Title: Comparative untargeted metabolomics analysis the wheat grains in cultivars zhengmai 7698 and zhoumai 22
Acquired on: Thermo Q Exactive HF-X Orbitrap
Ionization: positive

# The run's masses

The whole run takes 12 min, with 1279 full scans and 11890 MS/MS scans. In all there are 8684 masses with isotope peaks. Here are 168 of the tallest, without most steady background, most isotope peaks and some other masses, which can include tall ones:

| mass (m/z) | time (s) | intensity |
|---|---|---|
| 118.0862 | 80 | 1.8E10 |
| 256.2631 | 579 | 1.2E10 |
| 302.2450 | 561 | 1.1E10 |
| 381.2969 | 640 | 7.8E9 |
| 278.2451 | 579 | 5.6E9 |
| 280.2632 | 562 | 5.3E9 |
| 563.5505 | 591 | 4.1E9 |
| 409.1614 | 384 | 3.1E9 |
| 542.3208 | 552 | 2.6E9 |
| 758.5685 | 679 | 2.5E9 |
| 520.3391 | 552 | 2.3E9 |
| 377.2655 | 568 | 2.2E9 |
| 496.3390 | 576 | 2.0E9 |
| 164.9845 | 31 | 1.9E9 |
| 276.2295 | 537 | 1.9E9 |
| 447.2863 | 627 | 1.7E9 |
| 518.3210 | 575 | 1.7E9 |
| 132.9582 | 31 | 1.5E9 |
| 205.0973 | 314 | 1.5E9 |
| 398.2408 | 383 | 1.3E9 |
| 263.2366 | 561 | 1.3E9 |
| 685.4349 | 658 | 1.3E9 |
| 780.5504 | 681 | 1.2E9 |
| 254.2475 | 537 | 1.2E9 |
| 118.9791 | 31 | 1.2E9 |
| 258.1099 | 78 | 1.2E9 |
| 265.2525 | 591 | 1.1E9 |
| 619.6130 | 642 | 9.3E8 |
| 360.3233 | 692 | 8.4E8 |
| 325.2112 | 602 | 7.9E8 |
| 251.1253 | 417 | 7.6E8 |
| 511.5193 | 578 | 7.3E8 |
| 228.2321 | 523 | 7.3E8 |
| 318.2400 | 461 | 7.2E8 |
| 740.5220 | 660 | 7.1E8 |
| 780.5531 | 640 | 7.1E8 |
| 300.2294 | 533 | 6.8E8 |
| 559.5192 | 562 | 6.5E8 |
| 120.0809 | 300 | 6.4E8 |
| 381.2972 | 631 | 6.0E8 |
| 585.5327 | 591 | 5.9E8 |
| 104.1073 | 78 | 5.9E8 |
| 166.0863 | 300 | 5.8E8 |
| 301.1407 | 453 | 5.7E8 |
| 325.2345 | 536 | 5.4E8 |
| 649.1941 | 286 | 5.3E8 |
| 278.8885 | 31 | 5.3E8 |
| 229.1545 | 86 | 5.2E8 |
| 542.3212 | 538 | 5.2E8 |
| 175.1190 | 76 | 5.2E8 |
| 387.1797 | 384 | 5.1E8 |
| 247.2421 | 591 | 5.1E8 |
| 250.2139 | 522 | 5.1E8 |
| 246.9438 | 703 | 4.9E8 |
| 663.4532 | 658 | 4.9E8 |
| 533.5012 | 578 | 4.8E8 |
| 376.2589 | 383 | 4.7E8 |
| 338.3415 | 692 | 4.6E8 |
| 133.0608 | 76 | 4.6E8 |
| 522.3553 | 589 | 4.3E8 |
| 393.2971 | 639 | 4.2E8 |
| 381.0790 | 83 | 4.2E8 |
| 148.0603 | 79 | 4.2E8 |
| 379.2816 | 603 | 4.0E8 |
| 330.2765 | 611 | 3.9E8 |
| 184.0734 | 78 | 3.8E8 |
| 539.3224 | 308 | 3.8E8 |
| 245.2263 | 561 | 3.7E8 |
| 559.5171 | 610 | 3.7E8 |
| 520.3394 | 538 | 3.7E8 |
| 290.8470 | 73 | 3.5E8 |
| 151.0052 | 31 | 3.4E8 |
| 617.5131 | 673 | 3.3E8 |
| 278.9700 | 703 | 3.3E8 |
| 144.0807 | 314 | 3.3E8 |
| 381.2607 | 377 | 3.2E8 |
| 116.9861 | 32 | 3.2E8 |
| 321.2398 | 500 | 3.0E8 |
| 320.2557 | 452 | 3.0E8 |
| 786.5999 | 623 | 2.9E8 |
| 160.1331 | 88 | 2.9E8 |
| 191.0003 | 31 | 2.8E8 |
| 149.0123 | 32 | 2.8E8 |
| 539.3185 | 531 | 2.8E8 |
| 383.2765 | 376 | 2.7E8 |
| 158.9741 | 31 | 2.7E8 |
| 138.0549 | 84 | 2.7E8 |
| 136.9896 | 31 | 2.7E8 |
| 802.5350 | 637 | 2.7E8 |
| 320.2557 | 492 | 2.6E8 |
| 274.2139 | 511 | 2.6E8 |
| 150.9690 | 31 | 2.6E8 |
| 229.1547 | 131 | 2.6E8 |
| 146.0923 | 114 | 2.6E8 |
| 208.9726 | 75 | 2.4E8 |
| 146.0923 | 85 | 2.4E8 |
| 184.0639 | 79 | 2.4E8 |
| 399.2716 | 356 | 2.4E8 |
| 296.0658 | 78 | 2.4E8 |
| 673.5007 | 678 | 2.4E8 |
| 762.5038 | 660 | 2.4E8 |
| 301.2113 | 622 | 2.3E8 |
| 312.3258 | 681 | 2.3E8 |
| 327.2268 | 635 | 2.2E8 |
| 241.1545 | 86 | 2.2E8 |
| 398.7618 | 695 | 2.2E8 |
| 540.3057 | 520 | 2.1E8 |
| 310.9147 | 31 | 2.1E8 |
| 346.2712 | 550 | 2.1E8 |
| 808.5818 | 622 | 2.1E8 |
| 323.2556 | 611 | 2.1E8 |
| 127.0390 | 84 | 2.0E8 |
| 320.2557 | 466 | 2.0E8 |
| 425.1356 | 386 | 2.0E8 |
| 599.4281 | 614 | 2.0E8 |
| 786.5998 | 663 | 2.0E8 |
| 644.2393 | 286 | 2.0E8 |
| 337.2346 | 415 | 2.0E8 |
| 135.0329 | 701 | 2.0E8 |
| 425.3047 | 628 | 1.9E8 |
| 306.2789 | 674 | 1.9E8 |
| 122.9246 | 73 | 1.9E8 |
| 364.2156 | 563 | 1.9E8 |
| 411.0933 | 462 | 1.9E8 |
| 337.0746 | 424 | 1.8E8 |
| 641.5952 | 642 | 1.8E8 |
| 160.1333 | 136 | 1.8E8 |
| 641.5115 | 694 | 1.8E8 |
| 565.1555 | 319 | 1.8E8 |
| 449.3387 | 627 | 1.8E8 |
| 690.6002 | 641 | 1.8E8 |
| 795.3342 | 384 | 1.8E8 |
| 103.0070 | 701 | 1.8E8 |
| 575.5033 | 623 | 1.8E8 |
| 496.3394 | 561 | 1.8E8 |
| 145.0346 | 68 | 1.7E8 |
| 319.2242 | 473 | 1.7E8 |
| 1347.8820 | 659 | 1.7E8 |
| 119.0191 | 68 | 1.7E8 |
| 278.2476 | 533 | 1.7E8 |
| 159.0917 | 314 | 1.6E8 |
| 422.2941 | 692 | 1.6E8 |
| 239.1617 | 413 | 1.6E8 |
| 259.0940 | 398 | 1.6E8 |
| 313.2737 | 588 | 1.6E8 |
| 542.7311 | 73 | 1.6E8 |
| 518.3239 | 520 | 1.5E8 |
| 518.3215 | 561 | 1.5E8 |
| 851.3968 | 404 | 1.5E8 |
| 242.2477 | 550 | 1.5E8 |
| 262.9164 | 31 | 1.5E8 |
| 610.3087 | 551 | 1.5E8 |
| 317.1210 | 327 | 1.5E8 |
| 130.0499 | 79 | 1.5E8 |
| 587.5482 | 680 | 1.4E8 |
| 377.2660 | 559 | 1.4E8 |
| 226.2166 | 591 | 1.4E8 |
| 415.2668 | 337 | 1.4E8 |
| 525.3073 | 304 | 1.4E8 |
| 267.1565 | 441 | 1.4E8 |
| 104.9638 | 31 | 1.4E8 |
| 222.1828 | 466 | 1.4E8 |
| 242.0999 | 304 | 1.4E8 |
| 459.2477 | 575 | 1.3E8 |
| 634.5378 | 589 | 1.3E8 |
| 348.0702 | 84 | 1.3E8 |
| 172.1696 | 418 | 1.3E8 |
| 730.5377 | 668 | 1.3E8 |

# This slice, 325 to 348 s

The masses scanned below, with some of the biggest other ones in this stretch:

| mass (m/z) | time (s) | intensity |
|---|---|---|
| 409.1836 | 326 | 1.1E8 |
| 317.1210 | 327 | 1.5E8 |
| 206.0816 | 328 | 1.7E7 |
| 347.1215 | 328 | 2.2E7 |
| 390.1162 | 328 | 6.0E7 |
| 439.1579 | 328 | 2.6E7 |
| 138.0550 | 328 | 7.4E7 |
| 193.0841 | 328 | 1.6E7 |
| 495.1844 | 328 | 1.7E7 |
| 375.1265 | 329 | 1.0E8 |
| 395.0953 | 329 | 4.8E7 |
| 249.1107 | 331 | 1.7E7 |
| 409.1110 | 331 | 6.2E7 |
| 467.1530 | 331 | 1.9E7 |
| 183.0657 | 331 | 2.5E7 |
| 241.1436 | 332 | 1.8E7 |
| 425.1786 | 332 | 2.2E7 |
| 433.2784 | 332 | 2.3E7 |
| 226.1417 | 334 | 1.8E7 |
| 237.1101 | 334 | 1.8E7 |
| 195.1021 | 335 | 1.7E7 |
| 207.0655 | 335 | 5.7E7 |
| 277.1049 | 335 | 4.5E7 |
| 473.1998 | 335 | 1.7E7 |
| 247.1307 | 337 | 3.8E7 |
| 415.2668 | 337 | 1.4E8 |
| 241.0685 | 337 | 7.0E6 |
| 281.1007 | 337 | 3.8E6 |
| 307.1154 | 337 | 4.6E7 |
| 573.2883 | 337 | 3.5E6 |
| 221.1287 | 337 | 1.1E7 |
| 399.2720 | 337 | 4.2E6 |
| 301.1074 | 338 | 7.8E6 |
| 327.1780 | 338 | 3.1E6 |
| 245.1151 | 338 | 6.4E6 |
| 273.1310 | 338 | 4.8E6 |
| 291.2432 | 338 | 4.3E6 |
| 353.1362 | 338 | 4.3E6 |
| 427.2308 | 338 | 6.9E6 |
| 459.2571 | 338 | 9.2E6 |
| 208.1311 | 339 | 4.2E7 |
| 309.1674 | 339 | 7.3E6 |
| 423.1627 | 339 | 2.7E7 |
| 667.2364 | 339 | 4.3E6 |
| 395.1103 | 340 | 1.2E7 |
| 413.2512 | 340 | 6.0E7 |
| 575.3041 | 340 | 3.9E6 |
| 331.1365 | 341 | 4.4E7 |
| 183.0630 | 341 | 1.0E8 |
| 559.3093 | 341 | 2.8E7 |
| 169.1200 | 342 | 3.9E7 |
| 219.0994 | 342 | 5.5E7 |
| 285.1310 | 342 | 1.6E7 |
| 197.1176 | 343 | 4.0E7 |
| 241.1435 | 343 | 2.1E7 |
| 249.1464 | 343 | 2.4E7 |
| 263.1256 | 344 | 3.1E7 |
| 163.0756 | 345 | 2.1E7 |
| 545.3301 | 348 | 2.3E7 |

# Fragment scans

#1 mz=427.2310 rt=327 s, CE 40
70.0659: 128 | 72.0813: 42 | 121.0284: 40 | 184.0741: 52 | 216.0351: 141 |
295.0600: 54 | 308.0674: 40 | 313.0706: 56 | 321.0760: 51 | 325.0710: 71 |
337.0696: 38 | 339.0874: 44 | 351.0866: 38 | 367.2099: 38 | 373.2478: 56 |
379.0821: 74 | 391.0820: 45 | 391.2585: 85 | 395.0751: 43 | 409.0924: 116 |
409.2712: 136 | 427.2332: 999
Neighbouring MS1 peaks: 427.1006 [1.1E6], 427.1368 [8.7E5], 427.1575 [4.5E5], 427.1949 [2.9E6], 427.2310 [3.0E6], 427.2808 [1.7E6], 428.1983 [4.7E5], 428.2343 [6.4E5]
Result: Small ions: 72.0813 C4H10N+, 70.0659 C4H8N+. The spectrum may be mixed.

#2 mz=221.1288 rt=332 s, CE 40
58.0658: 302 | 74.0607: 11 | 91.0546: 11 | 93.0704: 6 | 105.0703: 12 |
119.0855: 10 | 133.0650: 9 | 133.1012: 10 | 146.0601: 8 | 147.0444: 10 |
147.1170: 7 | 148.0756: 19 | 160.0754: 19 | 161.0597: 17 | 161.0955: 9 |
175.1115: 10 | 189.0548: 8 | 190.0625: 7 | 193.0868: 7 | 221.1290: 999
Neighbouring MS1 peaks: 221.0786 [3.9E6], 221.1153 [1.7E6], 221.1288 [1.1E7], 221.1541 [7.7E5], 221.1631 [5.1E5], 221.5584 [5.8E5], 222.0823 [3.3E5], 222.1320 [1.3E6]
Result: Tentatively O=c1cccc2n1CC1CC2CN(CO)C1 (C12H16N2O2, [M+H]+).
Annotated peaks: 58.0658 C3H8N+; 148.0756 C9H10NO+ (loss of C3H7NO); 160.0754 C10H10NO+ (loss of C2H7NO); 161.0597 C10H9O2+ (loss of C2H8N2); 221.1290 C12H17N2O2+ precursor
Ranked candidates for C12H16N2O2 [M+H]+: O=c1cccc2n1CC1CC2CN(CO)C1, p=0.64; other, p=0.36

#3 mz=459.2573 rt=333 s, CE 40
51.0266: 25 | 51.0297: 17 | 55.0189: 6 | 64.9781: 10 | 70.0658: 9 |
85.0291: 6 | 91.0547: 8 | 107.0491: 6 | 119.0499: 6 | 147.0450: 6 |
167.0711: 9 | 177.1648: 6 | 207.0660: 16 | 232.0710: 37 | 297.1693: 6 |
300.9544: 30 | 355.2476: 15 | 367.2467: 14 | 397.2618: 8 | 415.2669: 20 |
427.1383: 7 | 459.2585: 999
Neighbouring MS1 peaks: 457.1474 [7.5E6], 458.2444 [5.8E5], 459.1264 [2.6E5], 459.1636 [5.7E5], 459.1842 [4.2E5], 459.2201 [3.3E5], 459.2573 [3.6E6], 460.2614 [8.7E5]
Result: Small ions: 167.0711 C9H11O3+, 91.0547 C7H7+, 85.0291 C4H5O2+, 70.0658 C4H8N+.

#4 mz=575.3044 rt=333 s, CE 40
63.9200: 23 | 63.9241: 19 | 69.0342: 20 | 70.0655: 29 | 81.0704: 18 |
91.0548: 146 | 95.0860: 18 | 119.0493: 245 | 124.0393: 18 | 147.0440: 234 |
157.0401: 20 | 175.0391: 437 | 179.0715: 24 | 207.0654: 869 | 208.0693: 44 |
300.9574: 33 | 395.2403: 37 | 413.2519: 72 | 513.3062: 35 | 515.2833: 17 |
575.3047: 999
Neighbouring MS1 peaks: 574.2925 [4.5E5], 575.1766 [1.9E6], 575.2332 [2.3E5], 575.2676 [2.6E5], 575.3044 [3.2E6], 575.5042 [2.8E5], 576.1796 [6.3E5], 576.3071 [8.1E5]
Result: Tentative composition C26H48NaO12+. This ion alone may not settle the call.
Annotated peaks: 91.0548 C7H7+; 119.0493 C8H7O+; 147.0440 C9H7O2+; 175.0391 C10H7O3+; 207.0654 C11H11O4+; 395.2403 C20H36NaO6+; 413.2519 C20H38NaO7+; 513.3062 C25H46NaO9+ (loss of CH2O3); 575.3047 C26H48NaO12+ precursor

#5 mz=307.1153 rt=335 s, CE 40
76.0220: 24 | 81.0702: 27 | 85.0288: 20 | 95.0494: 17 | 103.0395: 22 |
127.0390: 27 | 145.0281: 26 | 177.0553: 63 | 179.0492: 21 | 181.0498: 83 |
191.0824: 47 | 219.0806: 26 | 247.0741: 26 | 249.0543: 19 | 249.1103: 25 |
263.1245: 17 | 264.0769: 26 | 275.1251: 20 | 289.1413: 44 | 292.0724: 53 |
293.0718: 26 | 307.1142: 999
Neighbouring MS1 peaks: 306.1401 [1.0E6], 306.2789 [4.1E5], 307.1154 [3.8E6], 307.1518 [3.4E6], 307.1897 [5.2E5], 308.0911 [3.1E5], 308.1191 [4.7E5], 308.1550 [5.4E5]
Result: Small ions: 103.0395 C4H7O3+, 95.0494 C6H7O+, 85.0288 C4H5O2+, 81.0702 C6H9+. The spectrum may be mixed.

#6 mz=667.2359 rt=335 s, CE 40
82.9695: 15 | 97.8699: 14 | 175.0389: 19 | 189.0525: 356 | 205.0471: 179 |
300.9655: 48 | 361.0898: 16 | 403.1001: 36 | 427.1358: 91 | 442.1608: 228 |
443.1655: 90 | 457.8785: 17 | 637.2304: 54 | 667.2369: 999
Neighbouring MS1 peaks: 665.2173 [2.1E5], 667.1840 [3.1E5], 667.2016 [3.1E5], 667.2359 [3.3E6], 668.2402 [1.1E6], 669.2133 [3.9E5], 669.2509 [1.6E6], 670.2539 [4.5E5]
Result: Ion C33H40NaO13+, likely [M+Na]+ of C33H40O13; structure open.
Annotated peaks: 175.0389 C10H7O3+; 189.0525 C9H10NaO3+; 205.0471 C9H10NaO4+; 361.0898 C16H18NaO8+; 403.1001 C18H20NaO9+; 427.1358 C21H24NaO8+; 442.1608 C22H27NaO8+•; 667.2369 C33H40NaO13+ precursor
Ranked candidates for C33H40O13 [M+Na]+: COc1cc(C2OCC3C(c4cc(OC)c(OC(CO)C(O)c5ccc(OC)c(O)c5OC)c(OC)c4)OCC23)cc(OC)c1O, p=0.06; COc1cc(C(O)C(CO)Oc2c(OC)cc(C3OCC4C(c5cc(OC)c(O)c(OC)c5)OCC34)cc2OC)cc(OC)c1O, p=0.05; COc1cc(CC2COC(c3cc(OC)c(OC(CO)C(=O)c4cc(OC)c(O)c(OC)c4)c(OC)c3)C2CO)cc(OC)c1O (in silico), p=0.03; other, p=0.86

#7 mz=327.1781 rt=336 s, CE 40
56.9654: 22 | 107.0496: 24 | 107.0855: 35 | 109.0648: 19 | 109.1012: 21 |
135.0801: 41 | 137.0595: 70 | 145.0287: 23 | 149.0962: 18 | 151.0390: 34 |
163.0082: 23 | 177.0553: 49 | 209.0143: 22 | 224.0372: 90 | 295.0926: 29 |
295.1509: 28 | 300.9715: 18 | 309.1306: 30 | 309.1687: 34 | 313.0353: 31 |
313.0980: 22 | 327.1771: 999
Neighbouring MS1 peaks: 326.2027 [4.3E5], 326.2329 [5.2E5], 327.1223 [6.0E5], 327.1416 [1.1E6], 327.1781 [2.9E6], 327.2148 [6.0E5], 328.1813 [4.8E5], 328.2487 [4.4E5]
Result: Tentative composition C15H28NaO6+. This ion alone may not settle the call. The spectrum may be mixed.
Annotated peaks: 107.0496 C7H7O+; 107.0855 C8H11+; 109.0648 C7H9O+; 109.1012 C8H13+; 135.0801 C9H11O+; 137.0595 C8H9O2+; 149.0962 C10H13O+; 151.0390 C8H7O3+; 309.1687 C15H26NaO5+ (loss of H2O); 327.1771 C15H28NaO6+ precursor

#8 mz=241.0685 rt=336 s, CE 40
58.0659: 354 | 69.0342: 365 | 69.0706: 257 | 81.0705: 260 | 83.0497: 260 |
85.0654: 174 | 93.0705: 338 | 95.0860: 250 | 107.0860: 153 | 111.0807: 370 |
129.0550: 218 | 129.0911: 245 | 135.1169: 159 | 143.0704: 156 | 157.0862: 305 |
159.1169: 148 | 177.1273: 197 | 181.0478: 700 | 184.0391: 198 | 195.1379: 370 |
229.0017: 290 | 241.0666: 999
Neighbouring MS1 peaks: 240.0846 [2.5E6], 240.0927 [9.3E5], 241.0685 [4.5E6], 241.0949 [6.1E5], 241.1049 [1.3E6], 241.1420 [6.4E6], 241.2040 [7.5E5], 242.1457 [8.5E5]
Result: Ion C9H14NaO6+, likely [M+Na]+ of C9H14O6; structure open. The spectrum may be mixed.
Annotated peaks: 69.0342 C4H5O+; 69.0706 C5H9+; 81.0705 C6H9+; 83.0497 C5H7O+; 85.0654 C5H9O+; 93.0705 C7H9+; 95.0860 C7H11+; 111.0807 C7H11O+; 129.0550 C6H9O3+; 129.0911 C7H13O2+; 143.0704 C7H11O3+ (loss of C2H3NaO3); 157.0862 C8H13O3+ (loss of CHNaO3); 181.0478 C7H10NaO4+ (loss of C2H4O2); 241.0666 C9H14NaO6+ precursor

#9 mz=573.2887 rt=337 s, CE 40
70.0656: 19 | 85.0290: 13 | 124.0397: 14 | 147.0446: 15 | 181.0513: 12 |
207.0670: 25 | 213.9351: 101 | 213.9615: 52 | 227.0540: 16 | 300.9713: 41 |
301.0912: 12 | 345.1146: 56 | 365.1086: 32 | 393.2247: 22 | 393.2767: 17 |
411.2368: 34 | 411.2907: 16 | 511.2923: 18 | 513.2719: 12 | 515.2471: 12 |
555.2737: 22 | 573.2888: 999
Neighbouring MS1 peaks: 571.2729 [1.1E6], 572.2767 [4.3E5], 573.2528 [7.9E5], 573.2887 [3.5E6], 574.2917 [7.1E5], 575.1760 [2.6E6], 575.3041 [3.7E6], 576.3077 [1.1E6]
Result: Neutral losses: C6H10O5 to 411.2368, C6H12O6 to 393.2247. Small ions: 124.0397 C6H6NO2+, 85.0290 C4H5O2+, 70.0656 C4H8N+.

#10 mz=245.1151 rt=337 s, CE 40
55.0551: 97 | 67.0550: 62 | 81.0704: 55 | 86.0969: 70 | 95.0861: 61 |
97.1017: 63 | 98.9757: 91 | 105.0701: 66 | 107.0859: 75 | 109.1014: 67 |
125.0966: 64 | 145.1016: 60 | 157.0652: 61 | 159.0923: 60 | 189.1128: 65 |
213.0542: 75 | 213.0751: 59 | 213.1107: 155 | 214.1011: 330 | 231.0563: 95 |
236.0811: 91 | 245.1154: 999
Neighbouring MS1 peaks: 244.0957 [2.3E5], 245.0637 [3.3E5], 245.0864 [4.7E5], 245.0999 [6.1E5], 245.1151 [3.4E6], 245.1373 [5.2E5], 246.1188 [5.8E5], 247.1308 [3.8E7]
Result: Small ions: 145.1016 C11H13+, 125.0966 C8H13O+, 109.1014 C8H13+, 107.0859 C8H11+, 105.0701 C8H9+, 97.1017 C7H13+, 95.0861 C7H11+, 86.0969 C5H12N+, 81.0704 C6H9+, 67.0550 C5H7+, 55.0551 C4H7+.

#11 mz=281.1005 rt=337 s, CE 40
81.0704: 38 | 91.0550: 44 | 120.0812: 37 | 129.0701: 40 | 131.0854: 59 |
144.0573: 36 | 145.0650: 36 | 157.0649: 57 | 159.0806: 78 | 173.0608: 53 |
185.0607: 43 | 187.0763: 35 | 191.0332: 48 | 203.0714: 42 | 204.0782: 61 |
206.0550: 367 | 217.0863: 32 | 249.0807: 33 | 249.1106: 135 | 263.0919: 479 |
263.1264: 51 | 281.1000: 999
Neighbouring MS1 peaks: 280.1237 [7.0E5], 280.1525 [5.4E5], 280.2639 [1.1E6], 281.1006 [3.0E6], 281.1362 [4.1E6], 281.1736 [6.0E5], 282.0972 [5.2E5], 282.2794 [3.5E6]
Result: Small ions: 131.0854 C10H11+, 129.0701 C10H9+, 120.0812 C8H10N+, 91.0550 C7H7+, 81.0704 C6H9+. The spectrum may be mixed.

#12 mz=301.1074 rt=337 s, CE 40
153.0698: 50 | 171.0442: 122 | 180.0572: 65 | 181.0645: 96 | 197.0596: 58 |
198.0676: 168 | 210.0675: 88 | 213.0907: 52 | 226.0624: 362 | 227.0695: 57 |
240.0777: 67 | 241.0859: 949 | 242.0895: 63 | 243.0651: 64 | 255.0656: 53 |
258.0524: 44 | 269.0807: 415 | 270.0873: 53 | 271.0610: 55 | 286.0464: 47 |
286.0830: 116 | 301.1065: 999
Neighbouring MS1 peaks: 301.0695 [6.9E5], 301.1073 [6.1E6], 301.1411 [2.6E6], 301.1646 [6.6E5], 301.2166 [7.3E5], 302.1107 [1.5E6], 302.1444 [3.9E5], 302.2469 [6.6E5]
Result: Formula C17H16O5, ion [M+H]+. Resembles 3,4,6-trimethoxyphenanthrene-2,7-diol (c1c(O)c(OC)cc2c1ccc1cc(O)c(OC)c(OC)c12) but not peak for peak; possibly an isomer.
Annotated peaks: 153.0698 C12H9+; 181.0645 C13H9O+; 197.0596 C13H9O2+; 198.0676 C13H10O2+•; 213.0907 C14H13O2+ (loss of C3H4O3); 226.0624 C14H10O3+•; 241.0859 C15H13O3+ (loss of C2H4O2); 243.0651 C14H11O4+ (loss of C3H6O); 255.0656 C15H11O4+ (loss of C2H6O); 269.0807 C16H13O4+ (loss of CH4O); 271.0610 C15H11O5+ (loss of C2H6); 286.0830 C16H14O5+•; 301.1065 C17H17O5+ precursor

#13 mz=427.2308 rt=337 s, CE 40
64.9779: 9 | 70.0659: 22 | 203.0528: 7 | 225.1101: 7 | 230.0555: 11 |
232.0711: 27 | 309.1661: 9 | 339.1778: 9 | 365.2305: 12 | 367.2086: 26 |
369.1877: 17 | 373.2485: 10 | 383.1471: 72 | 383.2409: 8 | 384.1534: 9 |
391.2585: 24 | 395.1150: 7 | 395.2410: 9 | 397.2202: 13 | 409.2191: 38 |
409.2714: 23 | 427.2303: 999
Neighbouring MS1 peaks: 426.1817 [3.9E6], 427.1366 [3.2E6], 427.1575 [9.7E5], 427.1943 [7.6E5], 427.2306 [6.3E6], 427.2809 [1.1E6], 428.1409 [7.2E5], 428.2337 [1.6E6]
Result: Small ions: 70.0659 C4H8N+. The spectrum may be mixed.

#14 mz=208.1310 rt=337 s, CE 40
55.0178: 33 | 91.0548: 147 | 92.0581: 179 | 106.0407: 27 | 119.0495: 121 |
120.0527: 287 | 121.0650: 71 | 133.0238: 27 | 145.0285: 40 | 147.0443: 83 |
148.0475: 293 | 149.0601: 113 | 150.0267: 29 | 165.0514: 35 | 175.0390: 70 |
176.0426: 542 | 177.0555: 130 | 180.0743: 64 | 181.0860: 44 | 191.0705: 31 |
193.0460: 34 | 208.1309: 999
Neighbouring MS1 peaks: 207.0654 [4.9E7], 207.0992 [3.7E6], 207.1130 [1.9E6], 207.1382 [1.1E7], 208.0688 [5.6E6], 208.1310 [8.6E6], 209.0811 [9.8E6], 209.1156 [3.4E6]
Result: Small ions: 55.0178 C3H3O+.

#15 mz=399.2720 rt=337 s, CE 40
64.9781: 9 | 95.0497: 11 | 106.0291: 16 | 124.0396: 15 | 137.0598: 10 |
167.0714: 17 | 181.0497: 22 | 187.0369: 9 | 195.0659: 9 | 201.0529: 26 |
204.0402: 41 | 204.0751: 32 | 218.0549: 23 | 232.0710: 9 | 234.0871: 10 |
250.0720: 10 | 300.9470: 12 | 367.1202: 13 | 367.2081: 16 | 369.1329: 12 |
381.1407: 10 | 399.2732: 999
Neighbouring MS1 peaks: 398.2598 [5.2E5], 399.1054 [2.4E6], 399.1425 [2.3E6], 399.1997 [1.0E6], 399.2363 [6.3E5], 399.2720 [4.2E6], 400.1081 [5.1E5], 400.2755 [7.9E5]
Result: Small ions: 167.0714 C9H11O3+, 124.0396 C6H6NO2+, 95.0497 C6H7O+. The spectrum may be mixed.

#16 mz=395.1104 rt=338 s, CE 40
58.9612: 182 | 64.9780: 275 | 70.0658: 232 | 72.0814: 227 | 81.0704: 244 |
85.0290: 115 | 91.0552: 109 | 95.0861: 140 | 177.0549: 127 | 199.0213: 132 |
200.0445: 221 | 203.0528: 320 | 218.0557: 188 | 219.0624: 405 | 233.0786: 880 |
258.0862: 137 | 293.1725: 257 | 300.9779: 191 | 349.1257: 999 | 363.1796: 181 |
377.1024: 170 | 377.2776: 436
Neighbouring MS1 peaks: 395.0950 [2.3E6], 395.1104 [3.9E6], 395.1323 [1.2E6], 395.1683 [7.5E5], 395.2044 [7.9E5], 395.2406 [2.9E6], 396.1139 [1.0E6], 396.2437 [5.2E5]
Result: Small ions: 95.0861 C7H11+, 91.0552 C7H7+, 85.0290 C4H5O2+, 81.0704 C6H9+, 72.0814 C4H10N+, 70.0658 C4H8N+. The spectrum may be mixed.

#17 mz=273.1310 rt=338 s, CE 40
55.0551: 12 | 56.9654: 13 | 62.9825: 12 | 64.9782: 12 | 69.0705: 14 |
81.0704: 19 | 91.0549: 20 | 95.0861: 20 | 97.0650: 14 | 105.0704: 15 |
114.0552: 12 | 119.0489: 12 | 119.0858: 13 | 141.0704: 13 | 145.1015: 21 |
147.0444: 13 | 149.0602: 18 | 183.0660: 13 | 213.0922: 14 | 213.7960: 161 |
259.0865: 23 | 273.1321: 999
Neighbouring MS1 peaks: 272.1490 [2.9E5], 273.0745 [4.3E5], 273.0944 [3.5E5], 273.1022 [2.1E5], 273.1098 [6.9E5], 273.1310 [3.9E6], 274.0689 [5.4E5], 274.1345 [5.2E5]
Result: Small ions: 145.1015 C11H13+, 141.0704 C11H9+, 119.0858 C9H11+, 114.0552 C5H8NO2+, 105.0704 C8H9+, 97.0650 C6H9O+, 95.0861 C7H11+, 91.0549 C7H7+, 81.0704 C6H9+, 69.0705 C5H9+, 55.0551 C4H7+.

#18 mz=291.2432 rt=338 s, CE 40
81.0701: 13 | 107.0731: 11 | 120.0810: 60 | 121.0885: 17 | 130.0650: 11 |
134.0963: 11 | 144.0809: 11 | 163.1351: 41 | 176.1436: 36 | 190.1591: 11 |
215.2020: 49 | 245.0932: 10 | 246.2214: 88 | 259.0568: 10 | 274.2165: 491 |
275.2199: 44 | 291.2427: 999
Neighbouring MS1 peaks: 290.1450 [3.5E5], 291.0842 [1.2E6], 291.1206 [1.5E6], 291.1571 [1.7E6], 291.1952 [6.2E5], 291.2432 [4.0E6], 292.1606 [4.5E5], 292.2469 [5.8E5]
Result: Ion C18H31N2O+, likely [M+H]+ of C18H30N2O; structure open. The spectrum may be mixed.
Annotated peaks: 120.0810 C8H10N+; 176.1436 C12H18N+; 246.2214 C17H28N+ (loss of CH3NO); 274.2165 C18H28NO+ (loss of NH3); 291.2427 C18H31N2O+ precursor

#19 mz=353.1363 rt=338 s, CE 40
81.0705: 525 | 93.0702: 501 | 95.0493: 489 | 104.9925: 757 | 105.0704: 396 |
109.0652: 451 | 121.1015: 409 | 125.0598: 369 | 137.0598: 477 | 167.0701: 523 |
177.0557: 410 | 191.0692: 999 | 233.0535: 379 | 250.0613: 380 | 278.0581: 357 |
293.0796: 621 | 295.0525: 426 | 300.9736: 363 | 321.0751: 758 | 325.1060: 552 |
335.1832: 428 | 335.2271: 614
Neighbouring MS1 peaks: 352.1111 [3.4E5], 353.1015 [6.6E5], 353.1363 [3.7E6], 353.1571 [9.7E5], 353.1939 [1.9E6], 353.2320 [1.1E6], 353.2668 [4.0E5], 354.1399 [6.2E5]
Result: Neutral losses: C2H4 to 325.1060. Small ions: 121.1015 C9H13+, 109.0652 C7H9O+, 105.0704 C8H9+, 95.0493 C6H7O+, 93.0702 C7H9+, 81.0705 C6H9+. The spectrum may be mixed.

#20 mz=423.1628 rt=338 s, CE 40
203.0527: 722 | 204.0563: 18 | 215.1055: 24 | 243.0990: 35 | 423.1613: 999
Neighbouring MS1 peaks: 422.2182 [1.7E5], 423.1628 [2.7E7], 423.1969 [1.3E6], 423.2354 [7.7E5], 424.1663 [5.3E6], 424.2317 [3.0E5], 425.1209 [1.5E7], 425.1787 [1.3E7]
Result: Ion C19H28NaO9+, likely [M+Na]+ of C19H28O9; structure open.
Annotated peaks: 203.0527 C6H12NaO6+; 243.0990 C13H16NaO3+; 423.1613 C19H28NaO9+ precursor

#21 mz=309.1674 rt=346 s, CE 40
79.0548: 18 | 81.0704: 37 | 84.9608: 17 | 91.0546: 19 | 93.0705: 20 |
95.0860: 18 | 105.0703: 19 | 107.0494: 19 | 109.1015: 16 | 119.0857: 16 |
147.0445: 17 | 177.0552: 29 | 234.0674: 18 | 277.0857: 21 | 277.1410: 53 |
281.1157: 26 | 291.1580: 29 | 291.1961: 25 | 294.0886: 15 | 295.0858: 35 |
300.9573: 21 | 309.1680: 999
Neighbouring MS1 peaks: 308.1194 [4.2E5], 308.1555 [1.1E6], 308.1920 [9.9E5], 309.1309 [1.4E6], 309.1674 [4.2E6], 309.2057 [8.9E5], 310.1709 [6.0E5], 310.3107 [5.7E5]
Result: Ion C15H26NaO5+, likely [M+Na]+ of C15H26O5; structure open.
Annotated peaks: 79.0548 C6H7+; 81.0704 C6H9+; 91.0546 C7H7+; 93.0705 C7H9+; 95.0860 C7H11+; 105.0703 C8H9+; 107.0494 C7H7O+; 109.1015 C8H13+; 119.0857 C9H11+; 147.0445 C9H7O2+; 277.1410 C14H22NaO4+ (loss of CH4O); 291.1580 C15H24NaO4+ (loss of H2O); 309.1680 C15H26NaO5+ precursor

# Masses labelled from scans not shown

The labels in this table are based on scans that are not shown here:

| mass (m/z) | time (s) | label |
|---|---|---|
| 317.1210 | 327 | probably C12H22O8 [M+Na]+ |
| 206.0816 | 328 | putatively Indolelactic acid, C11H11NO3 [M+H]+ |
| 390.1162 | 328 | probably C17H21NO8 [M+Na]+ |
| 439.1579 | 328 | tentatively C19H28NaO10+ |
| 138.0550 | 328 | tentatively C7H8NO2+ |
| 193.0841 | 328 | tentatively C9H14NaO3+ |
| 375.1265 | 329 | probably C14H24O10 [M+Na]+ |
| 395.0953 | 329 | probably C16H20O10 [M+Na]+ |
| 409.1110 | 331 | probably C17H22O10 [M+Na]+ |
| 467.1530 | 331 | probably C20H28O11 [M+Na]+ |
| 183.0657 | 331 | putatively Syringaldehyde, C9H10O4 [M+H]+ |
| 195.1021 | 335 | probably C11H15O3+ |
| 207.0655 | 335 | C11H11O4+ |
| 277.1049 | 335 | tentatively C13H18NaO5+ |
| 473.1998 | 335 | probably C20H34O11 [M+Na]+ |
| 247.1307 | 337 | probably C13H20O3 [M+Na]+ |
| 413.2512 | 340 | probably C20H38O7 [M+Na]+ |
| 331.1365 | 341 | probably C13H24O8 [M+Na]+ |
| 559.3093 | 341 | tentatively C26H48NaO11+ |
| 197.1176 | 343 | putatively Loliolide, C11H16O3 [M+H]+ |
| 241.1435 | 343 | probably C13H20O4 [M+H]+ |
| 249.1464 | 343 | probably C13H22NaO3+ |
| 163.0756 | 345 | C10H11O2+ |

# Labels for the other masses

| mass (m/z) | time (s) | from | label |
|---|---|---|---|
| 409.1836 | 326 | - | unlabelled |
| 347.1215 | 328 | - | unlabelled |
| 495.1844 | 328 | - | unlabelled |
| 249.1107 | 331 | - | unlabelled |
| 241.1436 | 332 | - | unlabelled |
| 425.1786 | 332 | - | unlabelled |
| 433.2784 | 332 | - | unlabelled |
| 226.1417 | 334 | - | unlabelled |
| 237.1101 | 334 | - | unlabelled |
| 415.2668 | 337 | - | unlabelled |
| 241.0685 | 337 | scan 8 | probably C9H14O6 [M+Na]+ (the spectrum may be mixed) |
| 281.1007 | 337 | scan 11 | unlabelled |
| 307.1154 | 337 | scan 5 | unlabelled |
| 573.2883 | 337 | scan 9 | unlabelled |
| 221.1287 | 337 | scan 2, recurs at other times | tentatively O=c1cccc2n1CC1CC2CN(CO)C1, C12H16N2O2 [M+H]+ (perhaps background, or a peak's tail) |
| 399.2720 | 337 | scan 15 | unlabelled |
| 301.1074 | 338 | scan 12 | tentatively 3,4,6-trimethoxyphenanthrene-2,7-diol or an isomer, C17H16O5 [M+H]+ |
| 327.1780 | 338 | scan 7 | tentatively C15H28NaO6+ (the spectrum may be mixed) |
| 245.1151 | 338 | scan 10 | unlabelled |
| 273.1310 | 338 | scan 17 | unlabelled |
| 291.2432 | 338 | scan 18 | probably C18H30N2O [M+H]+ (the spectrum may be mixed) |
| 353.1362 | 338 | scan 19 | unlabelled |
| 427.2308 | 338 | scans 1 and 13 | unlabelled |
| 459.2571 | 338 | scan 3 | unlabelled |
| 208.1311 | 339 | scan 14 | unlabelled |
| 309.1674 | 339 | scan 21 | probably C15H26O5 [M+Na]+ |
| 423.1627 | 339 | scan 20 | probably C19H28O9 [M+Na]+ |
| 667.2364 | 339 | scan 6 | probably C33H40O13 [M+Na]+ |
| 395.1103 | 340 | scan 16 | unlabelled |
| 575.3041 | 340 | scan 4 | tentatively C26H48NaO12+ |
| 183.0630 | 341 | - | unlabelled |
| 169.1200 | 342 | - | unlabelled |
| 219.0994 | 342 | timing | probably [M+Na]+ of the molecule that gives 197.1176 (putatively Loliolide) |
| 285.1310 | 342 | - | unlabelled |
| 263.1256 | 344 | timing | probably [M+Na]+ of the molecule that gives 241.1435 (C13H20O4) |
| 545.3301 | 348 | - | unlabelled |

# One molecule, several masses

- At 343 s, 2 masses probably come from one molecule, putatively Loliolide (C11H16O3): 197.1176 [M+H]+ and 219.0994 [M+Na]+.
- At 343 s, 2 masses probably come from one molecule, C13H20O4: 241.1435 [M+H]+ and 263.1256 [M+Na]+.